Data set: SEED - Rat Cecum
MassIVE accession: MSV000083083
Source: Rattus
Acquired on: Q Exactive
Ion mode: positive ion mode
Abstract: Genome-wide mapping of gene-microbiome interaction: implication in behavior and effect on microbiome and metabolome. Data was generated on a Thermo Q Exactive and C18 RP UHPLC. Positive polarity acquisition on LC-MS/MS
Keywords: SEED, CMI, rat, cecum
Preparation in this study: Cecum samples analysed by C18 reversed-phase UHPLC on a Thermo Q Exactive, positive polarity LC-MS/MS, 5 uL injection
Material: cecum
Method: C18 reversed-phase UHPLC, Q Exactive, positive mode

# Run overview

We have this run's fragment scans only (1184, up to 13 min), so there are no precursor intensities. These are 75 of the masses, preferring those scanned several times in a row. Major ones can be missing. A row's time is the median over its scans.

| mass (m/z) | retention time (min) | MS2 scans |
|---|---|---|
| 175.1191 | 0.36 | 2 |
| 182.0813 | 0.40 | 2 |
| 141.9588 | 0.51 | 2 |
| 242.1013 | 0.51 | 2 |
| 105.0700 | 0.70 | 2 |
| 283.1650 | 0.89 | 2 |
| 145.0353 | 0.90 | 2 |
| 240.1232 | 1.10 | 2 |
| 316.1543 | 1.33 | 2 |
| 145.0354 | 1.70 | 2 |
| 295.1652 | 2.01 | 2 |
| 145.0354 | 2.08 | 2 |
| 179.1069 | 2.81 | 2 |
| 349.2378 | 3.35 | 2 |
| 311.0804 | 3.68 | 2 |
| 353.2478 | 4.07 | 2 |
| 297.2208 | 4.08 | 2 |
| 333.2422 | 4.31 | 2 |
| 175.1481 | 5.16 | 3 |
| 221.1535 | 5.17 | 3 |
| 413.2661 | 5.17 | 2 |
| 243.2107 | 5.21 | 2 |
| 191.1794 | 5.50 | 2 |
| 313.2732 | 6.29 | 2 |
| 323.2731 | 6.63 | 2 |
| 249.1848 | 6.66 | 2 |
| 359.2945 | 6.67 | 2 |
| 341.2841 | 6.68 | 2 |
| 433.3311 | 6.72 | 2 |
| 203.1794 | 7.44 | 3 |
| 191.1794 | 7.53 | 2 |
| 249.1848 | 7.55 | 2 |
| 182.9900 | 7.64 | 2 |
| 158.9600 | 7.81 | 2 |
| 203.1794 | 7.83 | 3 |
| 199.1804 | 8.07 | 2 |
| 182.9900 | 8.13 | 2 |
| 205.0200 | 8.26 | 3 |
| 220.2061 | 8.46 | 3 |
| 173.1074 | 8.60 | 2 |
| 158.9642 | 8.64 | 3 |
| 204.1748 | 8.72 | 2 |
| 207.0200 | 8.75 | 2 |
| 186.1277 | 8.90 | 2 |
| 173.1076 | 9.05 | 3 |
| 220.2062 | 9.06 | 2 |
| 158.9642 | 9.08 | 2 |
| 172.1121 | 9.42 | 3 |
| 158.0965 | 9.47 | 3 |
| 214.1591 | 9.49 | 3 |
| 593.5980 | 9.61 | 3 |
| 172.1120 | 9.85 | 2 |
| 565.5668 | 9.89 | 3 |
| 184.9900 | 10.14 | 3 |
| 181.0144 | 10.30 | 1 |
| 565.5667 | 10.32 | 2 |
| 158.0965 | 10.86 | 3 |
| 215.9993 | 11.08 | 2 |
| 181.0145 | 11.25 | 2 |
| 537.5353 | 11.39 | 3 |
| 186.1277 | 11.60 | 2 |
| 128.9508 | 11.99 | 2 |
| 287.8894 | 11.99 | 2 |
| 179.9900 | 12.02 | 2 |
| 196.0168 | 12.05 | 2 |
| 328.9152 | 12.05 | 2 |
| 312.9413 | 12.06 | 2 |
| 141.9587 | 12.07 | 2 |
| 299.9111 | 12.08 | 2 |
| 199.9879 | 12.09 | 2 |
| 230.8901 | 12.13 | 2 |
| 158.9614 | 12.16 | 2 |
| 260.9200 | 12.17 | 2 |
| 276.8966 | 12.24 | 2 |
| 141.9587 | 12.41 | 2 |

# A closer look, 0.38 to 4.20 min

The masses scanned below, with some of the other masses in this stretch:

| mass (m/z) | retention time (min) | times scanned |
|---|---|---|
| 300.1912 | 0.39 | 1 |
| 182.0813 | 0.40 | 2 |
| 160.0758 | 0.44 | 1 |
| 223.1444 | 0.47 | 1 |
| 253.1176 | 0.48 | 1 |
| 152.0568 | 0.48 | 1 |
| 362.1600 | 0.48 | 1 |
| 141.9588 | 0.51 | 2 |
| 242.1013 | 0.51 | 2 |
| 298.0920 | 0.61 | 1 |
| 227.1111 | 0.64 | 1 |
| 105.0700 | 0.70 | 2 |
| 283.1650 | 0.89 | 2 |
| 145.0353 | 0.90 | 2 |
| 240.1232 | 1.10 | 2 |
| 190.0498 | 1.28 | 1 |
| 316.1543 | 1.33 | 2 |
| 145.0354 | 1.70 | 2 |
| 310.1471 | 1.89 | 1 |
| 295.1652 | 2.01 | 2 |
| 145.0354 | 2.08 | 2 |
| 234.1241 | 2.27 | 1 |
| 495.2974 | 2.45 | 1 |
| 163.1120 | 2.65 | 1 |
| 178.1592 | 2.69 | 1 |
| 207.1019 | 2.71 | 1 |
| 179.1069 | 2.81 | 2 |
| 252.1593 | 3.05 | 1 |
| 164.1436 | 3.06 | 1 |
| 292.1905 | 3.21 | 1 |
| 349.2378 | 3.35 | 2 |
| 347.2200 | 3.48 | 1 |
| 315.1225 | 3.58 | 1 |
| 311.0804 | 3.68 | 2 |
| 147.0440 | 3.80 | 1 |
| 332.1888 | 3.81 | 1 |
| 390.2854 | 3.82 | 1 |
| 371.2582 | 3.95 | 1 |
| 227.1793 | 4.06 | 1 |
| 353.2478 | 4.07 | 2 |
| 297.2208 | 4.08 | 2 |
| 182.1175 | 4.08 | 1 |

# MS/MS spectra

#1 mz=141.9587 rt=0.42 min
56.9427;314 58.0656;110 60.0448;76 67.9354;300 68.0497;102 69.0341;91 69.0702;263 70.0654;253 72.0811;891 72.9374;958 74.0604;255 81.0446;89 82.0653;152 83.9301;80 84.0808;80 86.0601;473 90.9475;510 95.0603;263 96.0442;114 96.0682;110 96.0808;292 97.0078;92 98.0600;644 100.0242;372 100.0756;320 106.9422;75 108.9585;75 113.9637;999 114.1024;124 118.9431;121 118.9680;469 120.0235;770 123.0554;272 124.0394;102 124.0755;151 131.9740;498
Reads as iron adduct ion (FeC3H4NO2+). A better scan would help confirm this.

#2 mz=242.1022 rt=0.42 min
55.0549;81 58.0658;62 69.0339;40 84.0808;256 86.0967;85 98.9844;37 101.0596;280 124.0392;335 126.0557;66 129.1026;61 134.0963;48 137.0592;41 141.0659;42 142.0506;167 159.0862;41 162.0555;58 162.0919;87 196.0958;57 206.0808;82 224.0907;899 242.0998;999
Precursor loses H2O to 224.0907. Small ions: 134.0963 C9H12N+, 124.0392 C6H6NO2+, 101.0596 C5H9O2+, 86.0967 C5H12N+, 84.0808 C5H10N+. Formula: undetermined. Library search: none.

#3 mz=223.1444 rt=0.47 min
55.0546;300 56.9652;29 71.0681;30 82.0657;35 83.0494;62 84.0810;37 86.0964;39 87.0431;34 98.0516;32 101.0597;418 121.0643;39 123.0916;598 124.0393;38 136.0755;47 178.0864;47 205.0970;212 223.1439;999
Best ion formula, uncertain: C12H19N2O2+.
Peak formulas, by exact mass:
  223.1439 C12H19N2O2+ (precursor)
  178.0864 C10H12NO2+ (C2H7N lost)
  136.0755 C8H10NO+ (C4H9NO lost)
  124.0393 C6H6NO2+ (C6H13N lost)
  123.0916 C7H11N2+
  121.0643 C8H9O+
  101.0597 C5H9O2+
  87.0431 C4H7O2+
  86.0964 C5H12N+
  84.0810 C5H10N+
  83.0494 C5H7O+
  82.0657 C5H8N+
  55.0546 C4H7+

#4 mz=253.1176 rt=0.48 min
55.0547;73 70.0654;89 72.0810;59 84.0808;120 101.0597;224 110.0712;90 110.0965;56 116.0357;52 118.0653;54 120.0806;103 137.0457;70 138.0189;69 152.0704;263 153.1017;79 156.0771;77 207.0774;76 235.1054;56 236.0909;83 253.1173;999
Best ion formula, uncertain: C12H17N2O4+. A better scan would help confirm this.
Peak formulas, by exact mass:
  253.1173 C12H17N2O4+ (precursor)
  236.0909 C12H14NO4+ (NH3 lost)
  207.0774 C10H11N2O3+ (C2H6O lost)
  153.1017 C8H13N2O+
  152.0704 C8H10NO2+
  138.0189 C6H4NO3+
  120.0806 C8H10N+
  118.0653 C8H8N+
  110.0965 C7H12N+
  101.0597 C5H9O2+
  84.0808 C5H10N+
  72.0810 C4H10N+
  70.0654 C4H8N+
  55.0547 C4H7+
Ranked candidates for C12H16N2O4 [M+H]+:
  3-methyl-2-[(2-pyridin-3-yloxyacetyl)amino]butanoic acid, CC(C)C(NC(=O)COc1cccnc1)C(=O)O, p=12%
  none of these, p=88%

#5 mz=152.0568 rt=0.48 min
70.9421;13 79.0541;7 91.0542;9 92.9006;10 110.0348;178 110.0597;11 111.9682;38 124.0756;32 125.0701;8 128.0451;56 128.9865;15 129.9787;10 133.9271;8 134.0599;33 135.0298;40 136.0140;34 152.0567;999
Ion formula C5H6N5O+; adduct and structure open. Class: Imidazopyrimidines.
Peak formulas, by exact mass:
  152.0567 C5H6N5O+ (precursor)
  135.0298 C5H3N4O+ (NH3 lost)
  110.0348 C4H4N3O+ (CH2N2 lost)

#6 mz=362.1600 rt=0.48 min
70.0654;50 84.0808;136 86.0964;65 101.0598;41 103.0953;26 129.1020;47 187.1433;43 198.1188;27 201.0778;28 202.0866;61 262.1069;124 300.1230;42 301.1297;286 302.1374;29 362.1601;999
Small ions: 129.1020 C6H13N2O+, 101.0598 C5H9O2+, 86.0964 C5H12N+, 84.0808 C5H10N+, 70.0654 C4H8N+. Formula: undetermined. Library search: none.

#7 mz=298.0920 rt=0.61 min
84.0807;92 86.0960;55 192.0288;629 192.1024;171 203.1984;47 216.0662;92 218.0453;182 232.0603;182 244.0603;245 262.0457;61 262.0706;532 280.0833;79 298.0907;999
C13H16NO7+; most likely C13H15NO7 as [M+H]+. No structure assigned.
Peak formulas, by exact mass:
  298.0907 C13H16NO7+ (precursor)
  262.0706 C13H12NO5+ (2 H2O lost)
  244.0603 C13H10NO4+ (3 H2O lost)
  232.0603 C12H10NO4+
  218.0453 C11H8NO4+
  216.0662 C12H10NO3+
  192.1024 C11H14NO2+
  192.0288 C9H6NO4+
  86.0960 C5H12N+
  84.0807 C5H10N+

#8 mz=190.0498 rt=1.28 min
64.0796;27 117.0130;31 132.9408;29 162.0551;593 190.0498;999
C10H8NO3+; most likely C10H7NO3 as [M+H]+. No structure assigned.
Peak formulas, by exact mass:
  190.0498 C10H8NO3+ (precursor)
  162.0551 C9H8NO2+ (CO lost)
Ranked candidates for C10H7NO3 [M+H]+:
  Kynurenic acid, O=C(O)c1cc(=O)c2ccccc2[nH]1, p=38%
  (8-hydroxyquinolin-2-yl) formate, O=COc1ccc2cccc(O)c2n1, p=6%
  none of these, p=56%

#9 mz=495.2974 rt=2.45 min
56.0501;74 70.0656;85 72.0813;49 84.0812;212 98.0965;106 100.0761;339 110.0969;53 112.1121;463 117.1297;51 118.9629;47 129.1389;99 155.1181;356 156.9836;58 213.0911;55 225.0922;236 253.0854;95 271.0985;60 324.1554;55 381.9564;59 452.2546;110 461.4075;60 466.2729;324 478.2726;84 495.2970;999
C28H39N4O4+; most likely C28H38N4O4 as [M+H]+. No structure assigned. Class: Macrolactams.
Peak formulas, by exact mass:
  495.2970 C28H39N4O4+ (precursor)
  452.2546 C26H34N3O4+ (C2H5N lost)
  271.0985 C17H11N4+
  253.0854 C16H13O3+
  213.0911 C14H13O2+
  155.1181 C8H15N2O+
  129.1389 C7H17N2+
  112.1121 C7H14N+
  110.0969 C7H12N+
  100.0761 C5H10NO+
  98.0965 C6H12N+
  84.0812 C5H10N+
  72.0813 C4H10N+
  70.0656 C4H8N+
  56.0501 C3H6N+
Ranked candidates for C28H38N4O4 [M+H]+:
  O=C1CC2NCCCNCCCCN(CCCN1)C(=O)CCc1ccc(O)c(c1)Oc1ccc2cc1 (in silico), p=17%
  O=C1CC2NCCCNCCCCN(CCCN1)C(=O)C(Cc1ccc(O)cc1)c1cc2ccc1O (in silico), p=3%
  none of these, p=80%

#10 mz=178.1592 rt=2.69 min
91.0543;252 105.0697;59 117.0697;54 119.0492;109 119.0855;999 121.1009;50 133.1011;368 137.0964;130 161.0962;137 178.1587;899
Ion formula C12H20N+; adduct and structure open.
Peak formulas, by exact mass:
  178.1587 C12H20N+ (precursor)
  133.1011 C10H13+ (C2H7N lost)
  121.1009 C9H13+ (C3H7N lost)
  119.0855 C9H11+ (C3H9N lost)
  105.0697 C8H9+ (C4H11N lost)
  91.0543 C7H7+ (C5H13N lost)

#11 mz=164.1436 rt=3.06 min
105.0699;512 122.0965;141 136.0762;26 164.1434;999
C11H18N+; most likely C11H17N as [M+H]+. No structure assigned.
Peak formulas, by exact mass:
  164.1434 C11H18N+ (precursor)
  122.0965 C8H12N+ (C3H6 lost)
  105.0699 C8H9+ (C3H9N lost)
Ranked candidates for C11H17N [M+H]+:
  N-(2-phenylethyl)propan-2-amine, CC(C)NCCc1ccccc1, p=21%
  none of these, p=79%

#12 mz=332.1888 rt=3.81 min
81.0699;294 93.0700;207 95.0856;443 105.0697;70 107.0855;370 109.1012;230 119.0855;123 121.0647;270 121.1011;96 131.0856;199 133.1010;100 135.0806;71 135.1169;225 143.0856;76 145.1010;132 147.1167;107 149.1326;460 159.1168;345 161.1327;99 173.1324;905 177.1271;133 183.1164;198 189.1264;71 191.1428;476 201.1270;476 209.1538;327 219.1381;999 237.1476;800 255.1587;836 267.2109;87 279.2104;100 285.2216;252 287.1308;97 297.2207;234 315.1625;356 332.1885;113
Ion formula C16H30NO4S+; adduct and structure open.
Peak formulas, by exact mass:
  332.1885 C16H30NO4S+ (precursor)
  315.1625 C16H27O4S+ (NH3 lost)
  287.1308 C14H23O4S+ (C2H7N lost)
  255.1587 C14H23O4+ (C2H7NS lost)
  237.1476 C14H21O3+
  219.1381 C14H19O2+
  209.1538 C13H21O2+
  201.1270 C14H17O+
  191.1428 C13H19O+
  189.1264 C13H17O+
  183.1164 C14H15+
  177.1271 C12H17O+
  173.1324 C13H17+
  161.1327 C12H17+
  159.1168 C12H15+
  149.1326 C11H17+
  147.1167 C11H15+
  145.1010 C11H13+
  143.0856 C11H11+
  135.1169 C10H15+
  135.0806 C9H11O+
  133.1010 C10H13+
  131.0856 C10H11+
  121.1011 C9H13+
  121.0647 C8H9O+
  119.0855 C9H11+
  109.1012 C8H13+
  107.0855 C8H11+
  105.0697 C8H9+
  95.0856 C7H11+
  93.0700 C7H9+
  81.0699 C6H9+

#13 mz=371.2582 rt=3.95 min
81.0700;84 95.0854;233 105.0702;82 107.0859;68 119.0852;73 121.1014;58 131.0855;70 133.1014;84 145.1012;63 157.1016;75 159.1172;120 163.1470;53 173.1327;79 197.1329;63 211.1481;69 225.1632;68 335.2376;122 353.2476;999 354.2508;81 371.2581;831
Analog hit: ChenoDeoxyCholic acid | CC(CCC(=O)O)C1CCC2C3C(O)CC4CC(O)CCC4(C)C3CCC12C | [M+H-H2O]+ | delta -4.0313 | -H4. Ion formula C24H35O3+. The formula is firmer than the structure.
Peak formulas, by exact mass:
  371.2581 C24H35O3+ (precursor)
  353.2476 C24H33O2+ (H2O lost)
  335.2376 C24H31O+ (2 H2O lost)
  225.1632 C17H21+
  211.1481 C16H19+
  197.1329 C15H17+
  173.1327 C13H17+
  159.1172 C12H15+
  157.1016 C12H13+
  145.1012 C11H13+
  133.1014 C10H13+
  131.0855 C10H11+
  121.1014 C9H13+
  119.0852 C9H11+
  107.0859 C8H11+
  105.0702 C8H9+
  95.0854 C7H11+
  81.0700 C6H9+

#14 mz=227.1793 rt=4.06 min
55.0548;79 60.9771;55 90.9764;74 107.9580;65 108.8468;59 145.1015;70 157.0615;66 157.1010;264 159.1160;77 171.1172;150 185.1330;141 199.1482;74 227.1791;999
Ion formula C17H23+; adduct and structure open.
Peak formulas, by exact mass:
  227.1791 C17H23+ (precursor)
  199.1482 C15H19+ (C2H4 lost)
  185.1330 C14H17+ (C3H6 lost)
  171.1172 C13H15+ (C4H8 lost)
  159.1160 C12H15+ (C5H8 lost)
  157.1010 C12H13+ (C5H10 lost)
  145.1015 C11H13+ (C6H10 lost)
  55.0548 C4H7+
Ranked candidates for C17H24O [M+H-H2O]+:
  1,1,4a,6-tetramethyl-3,4,9,9a-tetrahydro-2H-fluoren-9-ol, Cc1ccc2c(c1)C1(C)CCCC(C)(C)C1C2O, p=23%
  1,4a,7-trimethyl-2,3,4,9,10,10a-hexahydrophenanthren-1-ol, Cc1ccc2c(c1)CCC1C(C)(O)CCCC21C, p=4%
  1,4a,6-trimethyl-2,3,4,9,10,10a-hexahydrophenanthren-1-ol, Cc1ccc2c(c1)C1(C)CCCC(C)(O)C1CC2, p=4%
  Cc1ccc2c(c1)CCC(C)(O)CCC1(C)CC21, p=3%
  1,1,4a,9-tetramethyl-2,3,4,9a-tetrahydrofluoren-9-ol, CC1(C)CCCC2(C)c3ccccc3C(C)(O)C12, p=3%
  none of these, p=63%

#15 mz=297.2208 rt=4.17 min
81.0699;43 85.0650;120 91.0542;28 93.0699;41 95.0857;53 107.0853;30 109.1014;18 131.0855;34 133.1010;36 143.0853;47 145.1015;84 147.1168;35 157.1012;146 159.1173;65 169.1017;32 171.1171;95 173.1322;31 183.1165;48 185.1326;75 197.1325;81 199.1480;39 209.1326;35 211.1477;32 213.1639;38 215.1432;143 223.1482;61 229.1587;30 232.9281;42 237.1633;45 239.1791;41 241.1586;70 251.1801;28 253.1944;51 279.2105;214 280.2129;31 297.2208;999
Ion formula C21H29O+; adduct and structure open.
Peak formulas, by exact mass:
  297.2208 C21H29O+ (precursor)
  279.2105 C21H27+ (H2O lost)
  253.1944 C19H25+ (C2H4O lost)
  251.1801 C19H23+ (C2H6O lost)
  241.1586 C17H21O+ (C4H8 lost)
  239.1791 C18H23+ (C3H6O lost)
  237.1633 C18H21+ (C3H8O lost)
  229.1587 C16H21O+ (C5H8 lost)
  223.1482 C17H19+ (C4H10O lost)
  215.1432 C15H19O+ (C6H10 lost)
  213.1639 C16H21+ (C5H8O lost)
  211.1477 C16H19+ (C5H10O lost)
  209.1326 C16H17+ (C5H12O lost)
  199.1480 C15H19+ (C6H10O lost)
  197.1325 C15H17+
  185.1326 C14H17+
  183.1165 C14H15+
  173.1322 C13H17+
  171.1171 C13H15+
  169.1017 C13H13+
  159.1173 C12H15+
  157.1012 C12H13+
  147.1168 C11H15+
  145.1015 C11H13+
  143.0853 C11H11+
  133.1010 C10H13+
  131.0855 C10H11+
  109.1014 C8H13+
  107.0853 C8H11+
  95.0857 C7H11+
  93.0699 C7H9+
  91.0542 C7H7+
  85.0650 C5H9O+
  81.0699 C6H9+

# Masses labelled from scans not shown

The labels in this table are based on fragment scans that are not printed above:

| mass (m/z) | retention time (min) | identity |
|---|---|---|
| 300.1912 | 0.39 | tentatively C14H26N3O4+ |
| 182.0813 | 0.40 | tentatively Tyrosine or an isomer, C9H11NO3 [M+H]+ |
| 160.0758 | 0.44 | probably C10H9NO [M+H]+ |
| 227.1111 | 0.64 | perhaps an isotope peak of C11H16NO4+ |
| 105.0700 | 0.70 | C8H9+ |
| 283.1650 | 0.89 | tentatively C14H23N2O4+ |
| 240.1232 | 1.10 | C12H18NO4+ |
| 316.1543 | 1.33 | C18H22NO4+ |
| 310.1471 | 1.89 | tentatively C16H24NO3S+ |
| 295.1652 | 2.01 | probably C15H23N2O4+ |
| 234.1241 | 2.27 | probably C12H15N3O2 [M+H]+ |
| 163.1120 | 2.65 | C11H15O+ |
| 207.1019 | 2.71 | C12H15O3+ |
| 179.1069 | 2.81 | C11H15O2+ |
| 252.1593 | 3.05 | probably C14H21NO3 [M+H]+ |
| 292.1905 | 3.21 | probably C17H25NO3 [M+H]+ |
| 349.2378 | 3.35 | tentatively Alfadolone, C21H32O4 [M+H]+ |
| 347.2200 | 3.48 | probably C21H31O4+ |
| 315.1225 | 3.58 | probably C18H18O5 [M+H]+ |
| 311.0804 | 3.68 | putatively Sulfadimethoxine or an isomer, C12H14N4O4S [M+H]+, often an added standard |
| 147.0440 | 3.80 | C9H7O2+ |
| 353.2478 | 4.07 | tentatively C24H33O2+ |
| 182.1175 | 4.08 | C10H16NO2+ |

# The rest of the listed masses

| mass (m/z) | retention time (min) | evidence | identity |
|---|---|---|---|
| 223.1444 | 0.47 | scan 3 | tentatively C12H19N2O2+ |
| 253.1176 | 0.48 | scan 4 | tentatively C12H17N2O4+ |
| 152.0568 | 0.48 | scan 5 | C5H6N5O+ |
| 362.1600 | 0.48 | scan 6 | unknown |
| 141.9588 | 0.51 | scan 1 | probably an iron adduct ion |
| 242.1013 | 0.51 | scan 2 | unknown |
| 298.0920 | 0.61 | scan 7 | probably C13H15NO7 [M+H]+ |
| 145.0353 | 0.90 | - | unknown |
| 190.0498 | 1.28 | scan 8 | probably C10H7NO3 [M+H]+ |
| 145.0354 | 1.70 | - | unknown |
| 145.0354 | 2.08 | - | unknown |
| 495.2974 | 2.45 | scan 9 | probably C28H38N4O4 [M+H]+ |
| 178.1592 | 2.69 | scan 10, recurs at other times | C12H20N+ (perhaps background, or a peak's tail) |
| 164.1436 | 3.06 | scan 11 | probably C11H17N [M+H]+ |
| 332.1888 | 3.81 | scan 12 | C16H30NO4S+ |
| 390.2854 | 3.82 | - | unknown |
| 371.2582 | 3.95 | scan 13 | C24H35O3+ |
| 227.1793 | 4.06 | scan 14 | C17H23+ |
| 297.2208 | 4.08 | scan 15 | C21H29O+ |